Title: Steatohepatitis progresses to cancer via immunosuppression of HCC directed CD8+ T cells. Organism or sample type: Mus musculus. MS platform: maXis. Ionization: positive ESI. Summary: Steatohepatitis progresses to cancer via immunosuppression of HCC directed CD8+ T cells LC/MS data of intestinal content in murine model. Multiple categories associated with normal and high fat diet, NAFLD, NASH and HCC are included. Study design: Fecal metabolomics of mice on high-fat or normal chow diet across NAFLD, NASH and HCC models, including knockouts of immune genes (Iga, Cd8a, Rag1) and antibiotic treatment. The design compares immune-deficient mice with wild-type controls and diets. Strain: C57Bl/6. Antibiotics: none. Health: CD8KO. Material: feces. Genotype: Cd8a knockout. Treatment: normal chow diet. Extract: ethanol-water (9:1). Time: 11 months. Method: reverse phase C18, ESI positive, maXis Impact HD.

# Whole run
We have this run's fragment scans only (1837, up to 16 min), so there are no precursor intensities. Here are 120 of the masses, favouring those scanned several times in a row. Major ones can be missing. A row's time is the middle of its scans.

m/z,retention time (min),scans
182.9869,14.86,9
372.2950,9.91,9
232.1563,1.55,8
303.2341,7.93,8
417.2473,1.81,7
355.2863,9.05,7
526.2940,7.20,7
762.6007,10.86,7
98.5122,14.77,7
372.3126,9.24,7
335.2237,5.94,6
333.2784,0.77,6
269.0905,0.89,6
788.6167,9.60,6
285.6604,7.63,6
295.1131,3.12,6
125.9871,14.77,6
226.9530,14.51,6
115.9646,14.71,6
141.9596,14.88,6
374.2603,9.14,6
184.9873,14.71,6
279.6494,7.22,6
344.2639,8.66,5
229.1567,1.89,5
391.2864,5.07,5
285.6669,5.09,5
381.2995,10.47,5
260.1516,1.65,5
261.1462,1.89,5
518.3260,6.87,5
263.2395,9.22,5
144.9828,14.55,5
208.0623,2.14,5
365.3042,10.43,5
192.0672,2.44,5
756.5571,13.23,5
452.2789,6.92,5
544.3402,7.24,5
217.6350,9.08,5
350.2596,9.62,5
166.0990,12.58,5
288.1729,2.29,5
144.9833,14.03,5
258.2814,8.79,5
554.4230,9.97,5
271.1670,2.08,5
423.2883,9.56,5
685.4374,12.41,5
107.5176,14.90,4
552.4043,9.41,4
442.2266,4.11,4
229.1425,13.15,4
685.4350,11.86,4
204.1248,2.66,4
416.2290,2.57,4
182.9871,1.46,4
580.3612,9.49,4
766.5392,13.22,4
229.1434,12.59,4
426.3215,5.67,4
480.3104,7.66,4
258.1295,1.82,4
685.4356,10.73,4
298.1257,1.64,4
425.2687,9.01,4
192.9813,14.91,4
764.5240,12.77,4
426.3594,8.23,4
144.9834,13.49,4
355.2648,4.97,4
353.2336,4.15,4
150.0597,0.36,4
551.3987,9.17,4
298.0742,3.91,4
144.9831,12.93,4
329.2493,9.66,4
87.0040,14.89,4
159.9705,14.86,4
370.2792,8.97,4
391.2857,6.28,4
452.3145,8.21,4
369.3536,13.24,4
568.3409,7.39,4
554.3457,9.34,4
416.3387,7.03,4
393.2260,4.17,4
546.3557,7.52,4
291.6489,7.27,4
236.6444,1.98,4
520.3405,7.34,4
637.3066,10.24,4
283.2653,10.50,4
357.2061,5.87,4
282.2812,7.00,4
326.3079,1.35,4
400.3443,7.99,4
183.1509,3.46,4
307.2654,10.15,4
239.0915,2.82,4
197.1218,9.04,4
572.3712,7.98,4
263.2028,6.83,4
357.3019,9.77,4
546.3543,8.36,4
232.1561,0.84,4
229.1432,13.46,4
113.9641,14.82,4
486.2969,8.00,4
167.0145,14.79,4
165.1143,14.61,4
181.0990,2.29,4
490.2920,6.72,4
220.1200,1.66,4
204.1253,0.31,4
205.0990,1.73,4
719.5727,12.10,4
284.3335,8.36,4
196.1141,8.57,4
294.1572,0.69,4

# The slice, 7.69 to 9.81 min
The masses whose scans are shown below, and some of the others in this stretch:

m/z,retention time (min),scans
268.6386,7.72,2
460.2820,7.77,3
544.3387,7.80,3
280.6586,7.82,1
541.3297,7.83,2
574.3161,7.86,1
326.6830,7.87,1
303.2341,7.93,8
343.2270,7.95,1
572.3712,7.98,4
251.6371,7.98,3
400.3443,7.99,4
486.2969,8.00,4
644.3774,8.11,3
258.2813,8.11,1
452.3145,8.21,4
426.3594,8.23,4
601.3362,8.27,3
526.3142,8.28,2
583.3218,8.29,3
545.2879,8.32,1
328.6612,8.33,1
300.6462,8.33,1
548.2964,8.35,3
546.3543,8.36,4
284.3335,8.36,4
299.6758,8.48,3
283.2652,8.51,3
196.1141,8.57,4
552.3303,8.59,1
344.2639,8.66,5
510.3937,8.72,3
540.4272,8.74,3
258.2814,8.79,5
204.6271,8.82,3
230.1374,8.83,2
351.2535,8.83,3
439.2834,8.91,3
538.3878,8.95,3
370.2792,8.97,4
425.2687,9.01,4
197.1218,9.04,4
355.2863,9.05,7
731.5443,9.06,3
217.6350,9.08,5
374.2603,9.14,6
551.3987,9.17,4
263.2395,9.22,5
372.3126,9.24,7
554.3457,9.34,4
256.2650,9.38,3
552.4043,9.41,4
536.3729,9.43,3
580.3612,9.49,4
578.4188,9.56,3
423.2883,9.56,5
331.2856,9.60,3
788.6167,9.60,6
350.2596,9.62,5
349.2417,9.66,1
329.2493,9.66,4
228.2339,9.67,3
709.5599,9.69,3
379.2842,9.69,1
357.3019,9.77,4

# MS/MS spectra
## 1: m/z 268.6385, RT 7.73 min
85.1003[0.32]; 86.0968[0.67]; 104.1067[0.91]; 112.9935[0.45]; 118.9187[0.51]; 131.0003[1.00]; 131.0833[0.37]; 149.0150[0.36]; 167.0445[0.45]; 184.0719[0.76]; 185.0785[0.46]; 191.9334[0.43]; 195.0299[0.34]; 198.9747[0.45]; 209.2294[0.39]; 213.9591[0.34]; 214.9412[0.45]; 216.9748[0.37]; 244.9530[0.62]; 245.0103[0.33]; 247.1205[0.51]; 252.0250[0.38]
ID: No annotation.

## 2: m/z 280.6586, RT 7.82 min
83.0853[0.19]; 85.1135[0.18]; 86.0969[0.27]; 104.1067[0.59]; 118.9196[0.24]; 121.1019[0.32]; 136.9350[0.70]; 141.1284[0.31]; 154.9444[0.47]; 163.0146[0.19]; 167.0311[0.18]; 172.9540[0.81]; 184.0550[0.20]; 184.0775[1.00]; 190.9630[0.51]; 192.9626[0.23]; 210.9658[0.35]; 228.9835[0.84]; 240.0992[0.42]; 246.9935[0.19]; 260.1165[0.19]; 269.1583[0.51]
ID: Reads as inorganic or metal-containing ion. A better scan would help confirm this.

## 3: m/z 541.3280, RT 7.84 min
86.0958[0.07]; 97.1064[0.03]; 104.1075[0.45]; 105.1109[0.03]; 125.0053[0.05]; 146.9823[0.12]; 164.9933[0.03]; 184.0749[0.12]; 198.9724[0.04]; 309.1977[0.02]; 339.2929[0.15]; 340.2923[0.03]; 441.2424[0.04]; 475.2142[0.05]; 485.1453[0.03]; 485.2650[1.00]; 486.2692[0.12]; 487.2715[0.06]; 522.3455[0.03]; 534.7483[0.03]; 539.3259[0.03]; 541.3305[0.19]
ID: Best ion formula, uncertain: C24H50N2O9P+. This ion alone may not settle the call.
Assigned peaks: m/z 86.0958 C5H12N+ | m/z 104.1075 C5H14NO+ | m/z 485.2650 C20H42N2O9P+ loss of C4H8

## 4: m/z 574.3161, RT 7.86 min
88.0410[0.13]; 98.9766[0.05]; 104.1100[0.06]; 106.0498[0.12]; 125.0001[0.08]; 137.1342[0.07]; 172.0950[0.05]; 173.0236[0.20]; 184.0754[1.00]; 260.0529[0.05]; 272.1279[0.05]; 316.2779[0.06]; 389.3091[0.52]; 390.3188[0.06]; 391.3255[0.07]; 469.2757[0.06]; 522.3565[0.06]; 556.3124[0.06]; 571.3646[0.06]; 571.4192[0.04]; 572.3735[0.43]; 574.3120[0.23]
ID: Likely the lipid LPS 22:4 (C28H48NO9P, [M+H]+).
Assigned peaks: m/z 88.0410 C3H6NO2+ | m/z 106.0498 C3H8NO3+ | m/z 125.0001 C2H6O4P+ | m/z 137.1342 C10H17+ | m/z 389.3091 C25H41O3+ | m/z 391.3255 C25H43O3+ | m/z 469.2757 C25H42O6P+ | m/z 556.3124 C28H47NO8P+ loss of H2O | m/z 574.3120 C28H49NO9P+ (precursor)

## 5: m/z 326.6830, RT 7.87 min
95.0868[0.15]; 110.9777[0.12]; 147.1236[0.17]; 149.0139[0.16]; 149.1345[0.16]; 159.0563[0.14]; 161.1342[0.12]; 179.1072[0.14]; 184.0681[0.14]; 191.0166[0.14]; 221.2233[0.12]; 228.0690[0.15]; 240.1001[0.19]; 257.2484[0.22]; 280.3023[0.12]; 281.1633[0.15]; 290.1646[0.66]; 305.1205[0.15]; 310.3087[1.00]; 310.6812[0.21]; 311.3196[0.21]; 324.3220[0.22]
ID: Small ions: 95.0868 C7H11+.

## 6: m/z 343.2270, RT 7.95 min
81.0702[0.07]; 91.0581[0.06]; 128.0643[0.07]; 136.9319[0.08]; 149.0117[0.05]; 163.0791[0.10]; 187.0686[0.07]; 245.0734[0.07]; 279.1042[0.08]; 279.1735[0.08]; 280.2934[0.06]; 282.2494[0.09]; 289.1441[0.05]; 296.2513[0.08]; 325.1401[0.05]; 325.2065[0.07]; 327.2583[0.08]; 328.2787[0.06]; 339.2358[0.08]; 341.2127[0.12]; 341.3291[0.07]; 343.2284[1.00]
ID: Best ion formula, uncertain: C20H32NaO3+. A better scan would help confirm this.

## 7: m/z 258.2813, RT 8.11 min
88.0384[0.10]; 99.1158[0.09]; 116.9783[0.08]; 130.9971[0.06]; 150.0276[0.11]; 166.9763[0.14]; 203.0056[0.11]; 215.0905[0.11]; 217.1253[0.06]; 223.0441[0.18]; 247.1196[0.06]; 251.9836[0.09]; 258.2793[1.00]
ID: Best ion formula, uncertain: C16H36NO+. A better scan would help confirm this.

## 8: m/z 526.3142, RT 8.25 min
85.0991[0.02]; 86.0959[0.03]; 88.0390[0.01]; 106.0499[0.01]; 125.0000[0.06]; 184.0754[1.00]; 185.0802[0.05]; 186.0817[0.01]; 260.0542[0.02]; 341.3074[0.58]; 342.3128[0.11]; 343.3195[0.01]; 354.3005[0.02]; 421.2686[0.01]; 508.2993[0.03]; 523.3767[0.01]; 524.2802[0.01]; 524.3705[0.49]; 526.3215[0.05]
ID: Likely the lipid LPS 18:0 (C24H48NO9P, [M+H]+).
Assigned peaks: m/z 125.0000 C2H6O4P+ | m/z 341.3074 C21H41O3+ | m/z 526.3215 C24H49NO9P+ (precursor)

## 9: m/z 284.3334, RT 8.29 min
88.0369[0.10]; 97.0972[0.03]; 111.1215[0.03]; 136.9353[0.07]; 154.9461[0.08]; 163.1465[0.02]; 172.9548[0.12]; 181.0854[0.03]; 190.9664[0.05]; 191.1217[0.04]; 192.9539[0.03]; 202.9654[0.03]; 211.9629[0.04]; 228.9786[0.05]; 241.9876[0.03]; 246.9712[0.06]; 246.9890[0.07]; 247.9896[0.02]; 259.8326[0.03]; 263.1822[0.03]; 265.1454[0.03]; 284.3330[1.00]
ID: Best ion formula, uncertain: C19H42N+. A better scan would help confirm this.

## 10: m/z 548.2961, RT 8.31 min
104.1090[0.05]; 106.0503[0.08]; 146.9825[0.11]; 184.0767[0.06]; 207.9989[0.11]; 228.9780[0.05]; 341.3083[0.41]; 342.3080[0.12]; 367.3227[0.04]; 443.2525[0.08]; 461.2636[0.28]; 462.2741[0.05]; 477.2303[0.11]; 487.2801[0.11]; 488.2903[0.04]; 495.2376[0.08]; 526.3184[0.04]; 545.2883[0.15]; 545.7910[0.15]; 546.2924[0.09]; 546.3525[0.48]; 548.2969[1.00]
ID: Comes out with scan 8, and the two masses fit one molecule, C24H48NO9P, as [M+H]+ there and [M+Na]+ here. The ion is then C24H48NNaO9P+.
Assigned peaks: m/z 104.1090 C5H14NO+ | m/z 106.0503 C3H8NO3+ | m/z 146.9825 C2H5NaO4P+ | m/z 184.0767 C12H10NO+ | m/z 207.9989 C3H8NNaO6P+ | m/z 341.3083 C21H41O3+ | m/z 443.2525 C21H41NaO6P+ | m/z 477.2303 C20H39NaO9P+ loss of C4H9N | m/z 487.2801 C23H45NaO7P+ loss of CH3NO2 | m/z 548.2969 C24H48NNaO9P+ (precursor)

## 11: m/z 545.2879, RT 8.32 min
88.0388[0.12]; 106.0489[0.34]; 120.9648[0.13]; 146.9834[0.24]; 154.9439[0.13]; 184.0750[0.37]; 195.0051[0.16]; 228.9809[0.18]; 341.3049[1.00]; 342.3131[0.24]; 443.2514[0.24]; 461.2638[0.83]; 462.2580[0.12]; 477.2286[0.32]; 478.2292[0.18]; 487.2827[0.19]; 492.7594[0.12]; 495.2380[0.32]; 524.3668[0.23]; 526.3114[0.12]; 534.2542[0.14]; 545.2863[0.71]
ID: Precursor loses C5H8 to 477.2286. Small ions: 106.0489 C3H8NO3+, 88.0388 C3H6NO2+.

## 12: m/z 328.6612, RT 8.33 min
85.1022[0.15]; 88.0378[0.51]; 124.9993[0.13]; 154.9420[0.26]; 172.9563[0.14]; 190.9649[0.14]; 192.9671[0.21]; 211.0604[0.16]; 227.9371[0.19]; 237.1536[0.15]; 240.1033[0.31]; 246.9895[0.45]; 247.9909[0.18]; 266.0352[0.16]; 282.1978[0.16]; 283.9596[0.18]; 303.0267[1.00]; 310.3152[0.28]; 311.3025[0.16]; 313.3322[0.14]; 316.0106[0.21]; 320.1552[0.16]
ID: Small ions: 88.0378 C3H6NO2+, 85.1022 C6H13+.

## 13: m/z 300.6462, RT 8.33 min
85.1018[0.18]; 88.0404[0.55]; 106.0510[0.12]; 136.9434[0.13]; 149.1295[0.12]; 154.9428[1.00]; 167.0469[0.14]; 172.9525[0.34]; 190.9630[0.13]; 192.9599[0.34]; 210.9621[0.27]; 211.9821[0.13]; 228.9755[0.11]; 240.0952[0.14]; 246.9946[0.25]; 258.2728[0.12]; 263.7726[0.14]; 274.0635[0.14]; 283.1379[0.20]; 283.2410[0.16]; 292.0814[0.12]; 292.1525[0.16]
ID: Reads as inorganic or metal-containing ion. A better scan would help confirm this.

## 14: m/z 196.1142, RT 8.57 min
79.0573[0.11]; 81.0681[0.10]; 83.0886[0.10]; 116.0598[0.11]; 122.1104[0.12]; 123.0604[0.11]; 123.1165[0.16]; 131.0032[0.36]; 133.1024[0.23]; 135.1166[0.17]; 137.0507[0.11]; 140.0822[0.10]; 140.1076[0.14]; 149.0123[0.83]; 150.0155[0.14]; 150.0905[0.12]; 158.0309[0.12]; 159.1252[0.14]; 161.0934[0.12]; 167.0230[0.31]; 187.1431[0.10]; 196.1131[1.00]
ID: Unassigned.

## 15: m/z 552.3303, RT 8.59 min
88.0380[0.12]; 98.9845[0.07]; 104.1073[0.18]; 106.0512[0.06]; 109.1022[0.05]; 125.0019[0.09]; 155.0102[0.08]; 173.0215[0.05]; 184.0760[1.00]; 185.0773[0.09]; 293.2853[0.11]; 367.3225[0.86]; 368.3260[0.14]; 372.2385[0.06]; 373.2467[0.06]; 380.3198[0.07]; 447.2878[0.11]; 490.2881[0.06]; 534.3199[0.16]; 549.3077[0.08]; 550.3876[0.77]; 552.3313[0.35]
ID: A weak lead: LPS 20:1, C26H50NO9P, [M+H]+.
Assigned peaks: m/z 88.0380 C3H6NO2+ | m/z 98.9845 H4O4P+ | m/z 104.1073 C5H14NO+ | m/z 106.0512 C3H8NO3+ | m/z 109.1022 C8H13+ | m/z 125.0019 C2H6O4P+ | m/z 155.0102 C3H8O5P+ | m/z 173.0215 C3H10O6P+ | m/z 293.2853 C20H37O+ | m/z 367.3225 C23H43O3+ | m/z 372.2385 C19H34NO6+ | m/z 380.3198 C23H42NO3+ | m/z 447.2878 C23H44O6P+ | m/z 534.3199 C26H49NO8P+ loss of H2O | m/z 552.3313 C26H51NO9P+ (precursor)

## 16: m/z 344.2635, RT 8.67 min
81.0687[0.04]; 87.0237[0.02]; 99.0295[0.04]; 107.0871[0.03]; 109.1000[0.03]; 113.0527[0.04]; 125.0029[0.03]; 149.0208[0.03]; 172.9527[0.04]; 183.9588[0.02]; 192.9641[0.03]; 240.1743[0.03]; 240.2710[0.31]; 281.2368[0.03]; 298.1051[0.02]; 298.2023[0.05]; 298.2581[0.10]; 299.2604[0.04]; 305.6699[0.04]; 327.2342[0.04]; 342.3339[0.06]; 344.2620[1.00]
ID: Best ion formula, uncertain: C19H38NO2S+. A better scan would help confirm this.
Assigned peaks: m/z 81.0687 C6H9+ | m/z 107.0871 C8H11+ | m/z 109.1000 C8H13+ | m/z 240.2710 C16H34N+ | m/z 298.2581 C18H36NS+ loss of CH2O2 | m/z 327.2342 C19H35O2S+ loss of NH3 | m/z 344.2620 C19H38NO2S+ (precursor)

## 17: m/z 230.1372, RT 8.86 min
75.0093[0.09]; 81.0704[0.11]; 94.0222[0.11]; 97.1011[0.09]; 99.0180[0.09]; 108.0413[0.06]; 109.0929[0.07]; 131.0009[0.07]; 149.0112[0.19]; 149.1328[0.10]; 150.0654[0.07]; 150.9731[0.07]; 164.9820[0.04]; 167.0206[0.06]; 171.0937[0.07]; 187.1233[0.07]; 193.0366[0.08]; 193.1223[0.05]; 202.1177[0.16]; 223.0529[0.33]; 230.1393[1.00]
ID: Small ions: 97.1011 C7H13+.

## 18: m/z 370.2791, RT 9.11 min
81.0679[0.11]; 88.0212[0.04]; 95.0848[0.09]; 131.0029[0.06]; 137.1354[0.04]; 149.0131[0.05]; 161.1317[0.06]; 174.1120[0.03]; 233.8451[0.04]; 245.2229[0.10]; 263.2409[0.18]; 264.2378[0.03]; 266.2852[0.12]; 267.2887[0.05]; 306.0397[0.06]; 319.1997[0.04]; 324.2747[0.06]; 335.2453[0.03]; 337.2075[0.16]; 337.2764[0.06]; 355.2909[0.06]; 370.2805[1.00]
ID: Precursor loses H2O + NH3 to 335.2453, CH2O2 to 324.2747.

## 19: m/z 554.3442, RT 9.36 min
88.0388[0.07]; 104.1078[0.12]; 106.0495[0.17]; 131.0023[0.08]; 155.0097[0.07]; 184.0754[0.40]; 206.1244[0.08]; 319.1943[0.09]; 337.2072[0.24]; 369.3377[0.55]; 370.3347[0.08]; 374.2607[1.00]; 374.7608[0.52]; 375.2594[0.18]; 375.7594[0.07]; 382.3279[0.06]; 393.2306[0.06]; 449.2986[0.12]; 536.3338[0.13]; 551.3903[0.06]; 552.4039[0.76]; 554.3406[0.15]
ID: C26H53NO9P+; most likely C26H52NO9P as [M+H]+. No structure assigned. Class: Glycerophospholipids.
Assigned peaks: m/z 88.0388 C3H6NO2+ | m/z 104.1078 C5H14NO+ | m/z 106.0495 C3H8NO3+ | m/z 155.0097 C3H8O5P+ | m/z 369.3377 C23H45O3+ | m/z 370.3347 C22H44NO3+ | m/z 536.3338 C26H51NO8P+ loss of H2O

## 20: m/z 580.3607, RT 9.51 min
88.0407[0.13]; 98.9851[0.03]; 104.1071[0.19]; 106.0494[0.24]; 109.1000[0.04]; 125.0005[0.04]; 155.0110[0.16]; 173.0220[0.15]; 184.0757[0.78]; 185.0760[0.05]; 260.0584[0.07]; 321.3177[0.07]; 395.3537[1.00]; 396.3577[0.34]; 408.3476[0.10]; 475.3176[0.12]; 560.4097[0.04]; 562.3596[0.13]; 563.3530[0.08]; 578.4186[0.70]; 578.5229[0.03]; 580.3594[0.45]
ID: A weak lead: LPS 22:1, C28H54NO9P, [M+H]+.
Assigned peaks: m/z 88.0407 C3H6NO2+ | m/z 104.1071 C5H14NO+ | m/z 106.0494 C3H8NO3+ | m/z 155.0110 C3H8O5P+ | m/z 173.0220 C3H10O6P+ | m/z 321.3177 C22H41O+ | m/z 395.3537 C25H47O3+ | m/z 408.3476 C25H46NO3+ | m/z 475.3176 C25H48O6P+ | m/z 562.3596 C28H53NO8P+ loss of H2O | m/z 580.3594 C28H55NO9P+ (precursor)

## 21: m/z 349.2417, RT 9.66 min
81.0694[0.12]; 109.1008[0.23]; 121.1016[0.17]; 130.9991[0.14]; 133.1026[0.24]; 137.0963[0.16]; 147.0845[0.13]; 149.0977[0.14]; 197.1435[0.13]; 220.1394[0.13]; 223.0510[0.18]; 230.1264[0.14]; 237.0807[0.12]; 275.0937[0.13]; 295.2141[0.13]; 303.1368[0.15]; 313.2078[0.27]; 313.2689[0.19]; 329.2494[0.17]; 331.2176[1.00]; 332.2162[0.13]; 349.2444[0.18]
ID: Precursor loses NH3 to 332.2162.

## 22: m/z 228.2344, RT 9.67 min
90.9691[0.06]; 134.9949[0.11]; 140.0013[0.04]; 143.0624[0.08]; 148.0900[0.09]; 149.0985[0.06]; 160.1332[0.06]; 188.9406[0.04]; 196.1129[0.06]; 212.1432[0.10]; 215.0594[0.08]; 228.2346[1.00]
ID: Best ion formula, uncertain: C14H30NO+. A better scan would help confirm this.

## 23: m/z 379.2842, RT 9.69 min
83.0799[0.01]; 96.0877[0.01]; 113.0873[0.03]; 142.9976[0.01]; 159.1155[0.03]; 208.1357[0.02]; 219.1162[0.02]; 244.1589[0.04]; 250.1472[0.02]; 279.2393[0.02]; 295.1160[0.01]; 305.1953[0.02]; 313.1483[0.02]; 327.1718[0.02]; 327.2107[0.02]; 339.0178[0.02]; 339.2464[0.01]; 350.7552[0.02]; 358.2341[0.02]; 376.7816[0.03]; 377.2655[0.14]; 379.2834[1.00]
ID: Best ion formula, uncertain: C21H40NaO4+. A better scan would help confirm this.

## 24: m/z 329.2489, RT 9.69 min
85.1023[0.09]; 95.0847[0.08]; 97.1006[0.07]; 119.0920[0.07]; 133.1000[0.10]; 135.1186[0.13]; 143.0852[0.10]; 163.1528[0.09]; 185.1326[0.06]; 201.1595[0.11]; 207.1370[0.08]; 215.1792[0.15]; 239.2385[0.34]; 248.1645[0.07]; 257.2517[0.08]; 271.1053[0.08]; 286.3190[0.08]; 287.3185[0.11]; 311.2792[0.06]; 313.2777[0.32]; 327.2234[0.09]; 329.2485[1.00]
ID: Best ion formula, uncertain: C22H33O2+.

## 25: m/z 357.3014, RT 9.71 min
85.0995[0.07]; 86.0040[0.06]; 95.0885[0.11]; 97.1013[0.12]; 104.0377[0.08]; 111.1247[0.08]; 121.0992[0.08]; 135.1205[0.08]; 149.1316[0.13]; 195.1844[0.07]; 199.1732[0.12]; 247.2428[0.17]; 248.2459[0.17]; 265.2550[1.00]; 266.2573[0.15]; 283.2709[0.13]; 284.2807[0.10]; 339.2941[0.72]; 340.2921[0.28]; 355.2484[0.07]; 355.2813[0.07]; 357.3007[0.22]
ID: Composition C21H41O4+; not identified further. A better scan would help confirm this.
Assigned peaks: m/z 97.1013 C7H13+ | m/z 149.1316 C11H17+ | m/z 247.2428 C18H31+ | m/z 265.2550 C18H33O+ loss of C3H8O3 | m/z 339.2941 C21H39O3+ loss of H2O | m/z 357.3007 C21H41O4+ (precursor)

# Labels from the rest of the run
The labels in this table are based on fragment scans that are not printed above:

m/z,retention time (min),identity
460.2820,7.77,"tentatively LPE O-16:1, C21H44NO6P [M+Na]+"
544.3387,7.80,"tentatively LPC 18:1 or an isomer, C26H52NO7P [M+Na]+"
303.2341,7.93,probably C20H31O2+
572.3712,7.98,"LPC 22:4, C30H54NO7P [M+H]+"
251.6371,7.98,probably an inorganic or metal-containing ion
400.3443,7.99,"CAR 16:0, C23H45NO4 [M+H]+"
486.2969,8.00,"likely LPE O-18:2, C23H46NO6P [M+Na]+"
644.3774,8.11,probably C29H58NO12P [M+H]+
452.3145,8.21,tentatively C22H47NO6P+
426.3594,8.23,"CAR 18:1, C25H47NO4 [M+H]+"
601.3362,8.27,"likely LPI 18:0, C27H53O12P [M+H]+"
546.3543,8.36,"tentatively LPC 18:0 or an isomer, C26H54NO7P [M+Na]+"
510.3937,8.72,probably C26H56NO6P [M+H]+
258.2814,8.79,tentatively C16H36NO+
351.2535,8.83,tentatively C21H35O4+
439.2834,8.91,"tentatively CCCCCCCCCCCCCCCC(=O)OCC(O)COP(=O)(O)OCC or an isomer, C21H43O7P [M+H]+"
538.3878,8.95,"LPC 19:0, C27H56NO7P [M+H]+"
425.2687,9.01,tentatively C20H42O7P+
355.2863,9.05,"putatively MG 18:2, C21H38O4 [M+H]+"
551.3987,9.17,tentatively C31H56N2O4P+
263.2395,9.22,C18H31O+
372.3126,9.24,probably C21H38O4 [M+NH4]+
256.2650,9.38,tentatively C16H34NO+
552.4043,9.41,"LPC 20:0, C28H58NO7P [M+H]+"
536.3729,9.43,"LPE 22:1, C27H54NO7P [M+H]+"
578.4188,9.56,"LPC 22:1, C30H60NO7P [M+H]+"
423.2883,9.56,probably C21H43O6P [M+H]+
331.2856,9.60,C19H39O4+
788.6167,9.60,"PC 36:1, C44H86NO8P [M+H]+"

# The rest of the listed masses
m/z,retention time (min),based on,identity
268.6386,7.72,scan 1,not assigned
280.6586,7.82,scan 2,probably an inorganic or metal-containing ion
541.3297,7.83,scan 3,tentatively C24H50N2O9P+
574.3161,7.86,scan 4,"likely LPS 22:4, C28H48NO9P [M+H]+"
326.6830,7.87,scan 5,not assigned
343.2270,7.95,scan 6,tentatively C20H32NaO3+
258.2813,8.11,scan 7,tentatively C16H36NO+
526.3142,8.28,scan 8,"likely LPS 18:0, C24H48NO9P [M+H]+"
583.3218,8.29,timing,probably [M+H-H2O]+ of the molecule that gives 601.3362 (likely LPI 18:0)
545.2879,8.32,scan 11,not assigned
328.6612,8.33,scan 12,not assigned
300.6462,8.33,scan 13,probably an inorganic or metal-containing ion
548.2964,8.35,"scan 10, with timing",probably [M+Na]+ of the molecule that gives 526.3142 (likely LPS 18:0)
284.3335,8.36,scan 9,tentatively C19H42N+
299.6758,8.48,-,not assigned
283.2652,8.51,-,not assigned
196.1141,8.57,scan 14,not assigned
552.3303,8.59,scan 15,"tentatively LPS 20:1, C26H50NO9P [M+H]+"
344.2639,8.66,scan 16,tentatively C19H38NO2S+
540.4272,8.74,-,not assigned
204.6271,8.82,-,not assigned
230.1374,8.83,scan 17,not assigned
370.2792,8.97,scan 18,not assigned
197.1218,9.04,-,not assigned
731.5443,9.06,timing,probably [2M+Na]+ of the molecule that gives 355.2863 (putatively MG 18:2)
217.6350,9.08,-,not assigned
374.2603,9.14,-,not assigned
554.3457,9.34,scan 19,probably C26H52NO9P [M+H]+
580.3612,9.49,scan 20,"tentatively LPS 22:1, C28H54NO9P [M+H]+"
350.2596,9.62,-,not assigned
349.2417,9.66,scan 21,not assigned
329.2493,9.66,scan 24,tentatively C22H33O2+
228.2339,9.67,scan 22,tentatively C14H30NO+
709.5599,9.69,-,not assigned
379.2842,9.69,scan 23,tentatively C21H40NaO4+
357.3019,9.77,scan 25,probably C21H41O4+

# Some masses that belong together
- At 8.27 min, 2 masses probably come from one molecule, likely LPI 18:0 (C27H53O12P): 601.3362 [M+H]+ and 583.3218 [M+H-H2O]+.
- At 8.28 min, 2 masses probably come from one molecule, likely LPS 18:0 (C24H48NO9P): 526.3142 [M+H]+ and 548.2964 [M+Na]+.
- At 9.05 min, 2 masses probably come from one molecule, putatively MG 18:2 (C21H38O4): 355.2863 [M+H]+ and 731.5443 [2M+Na]+.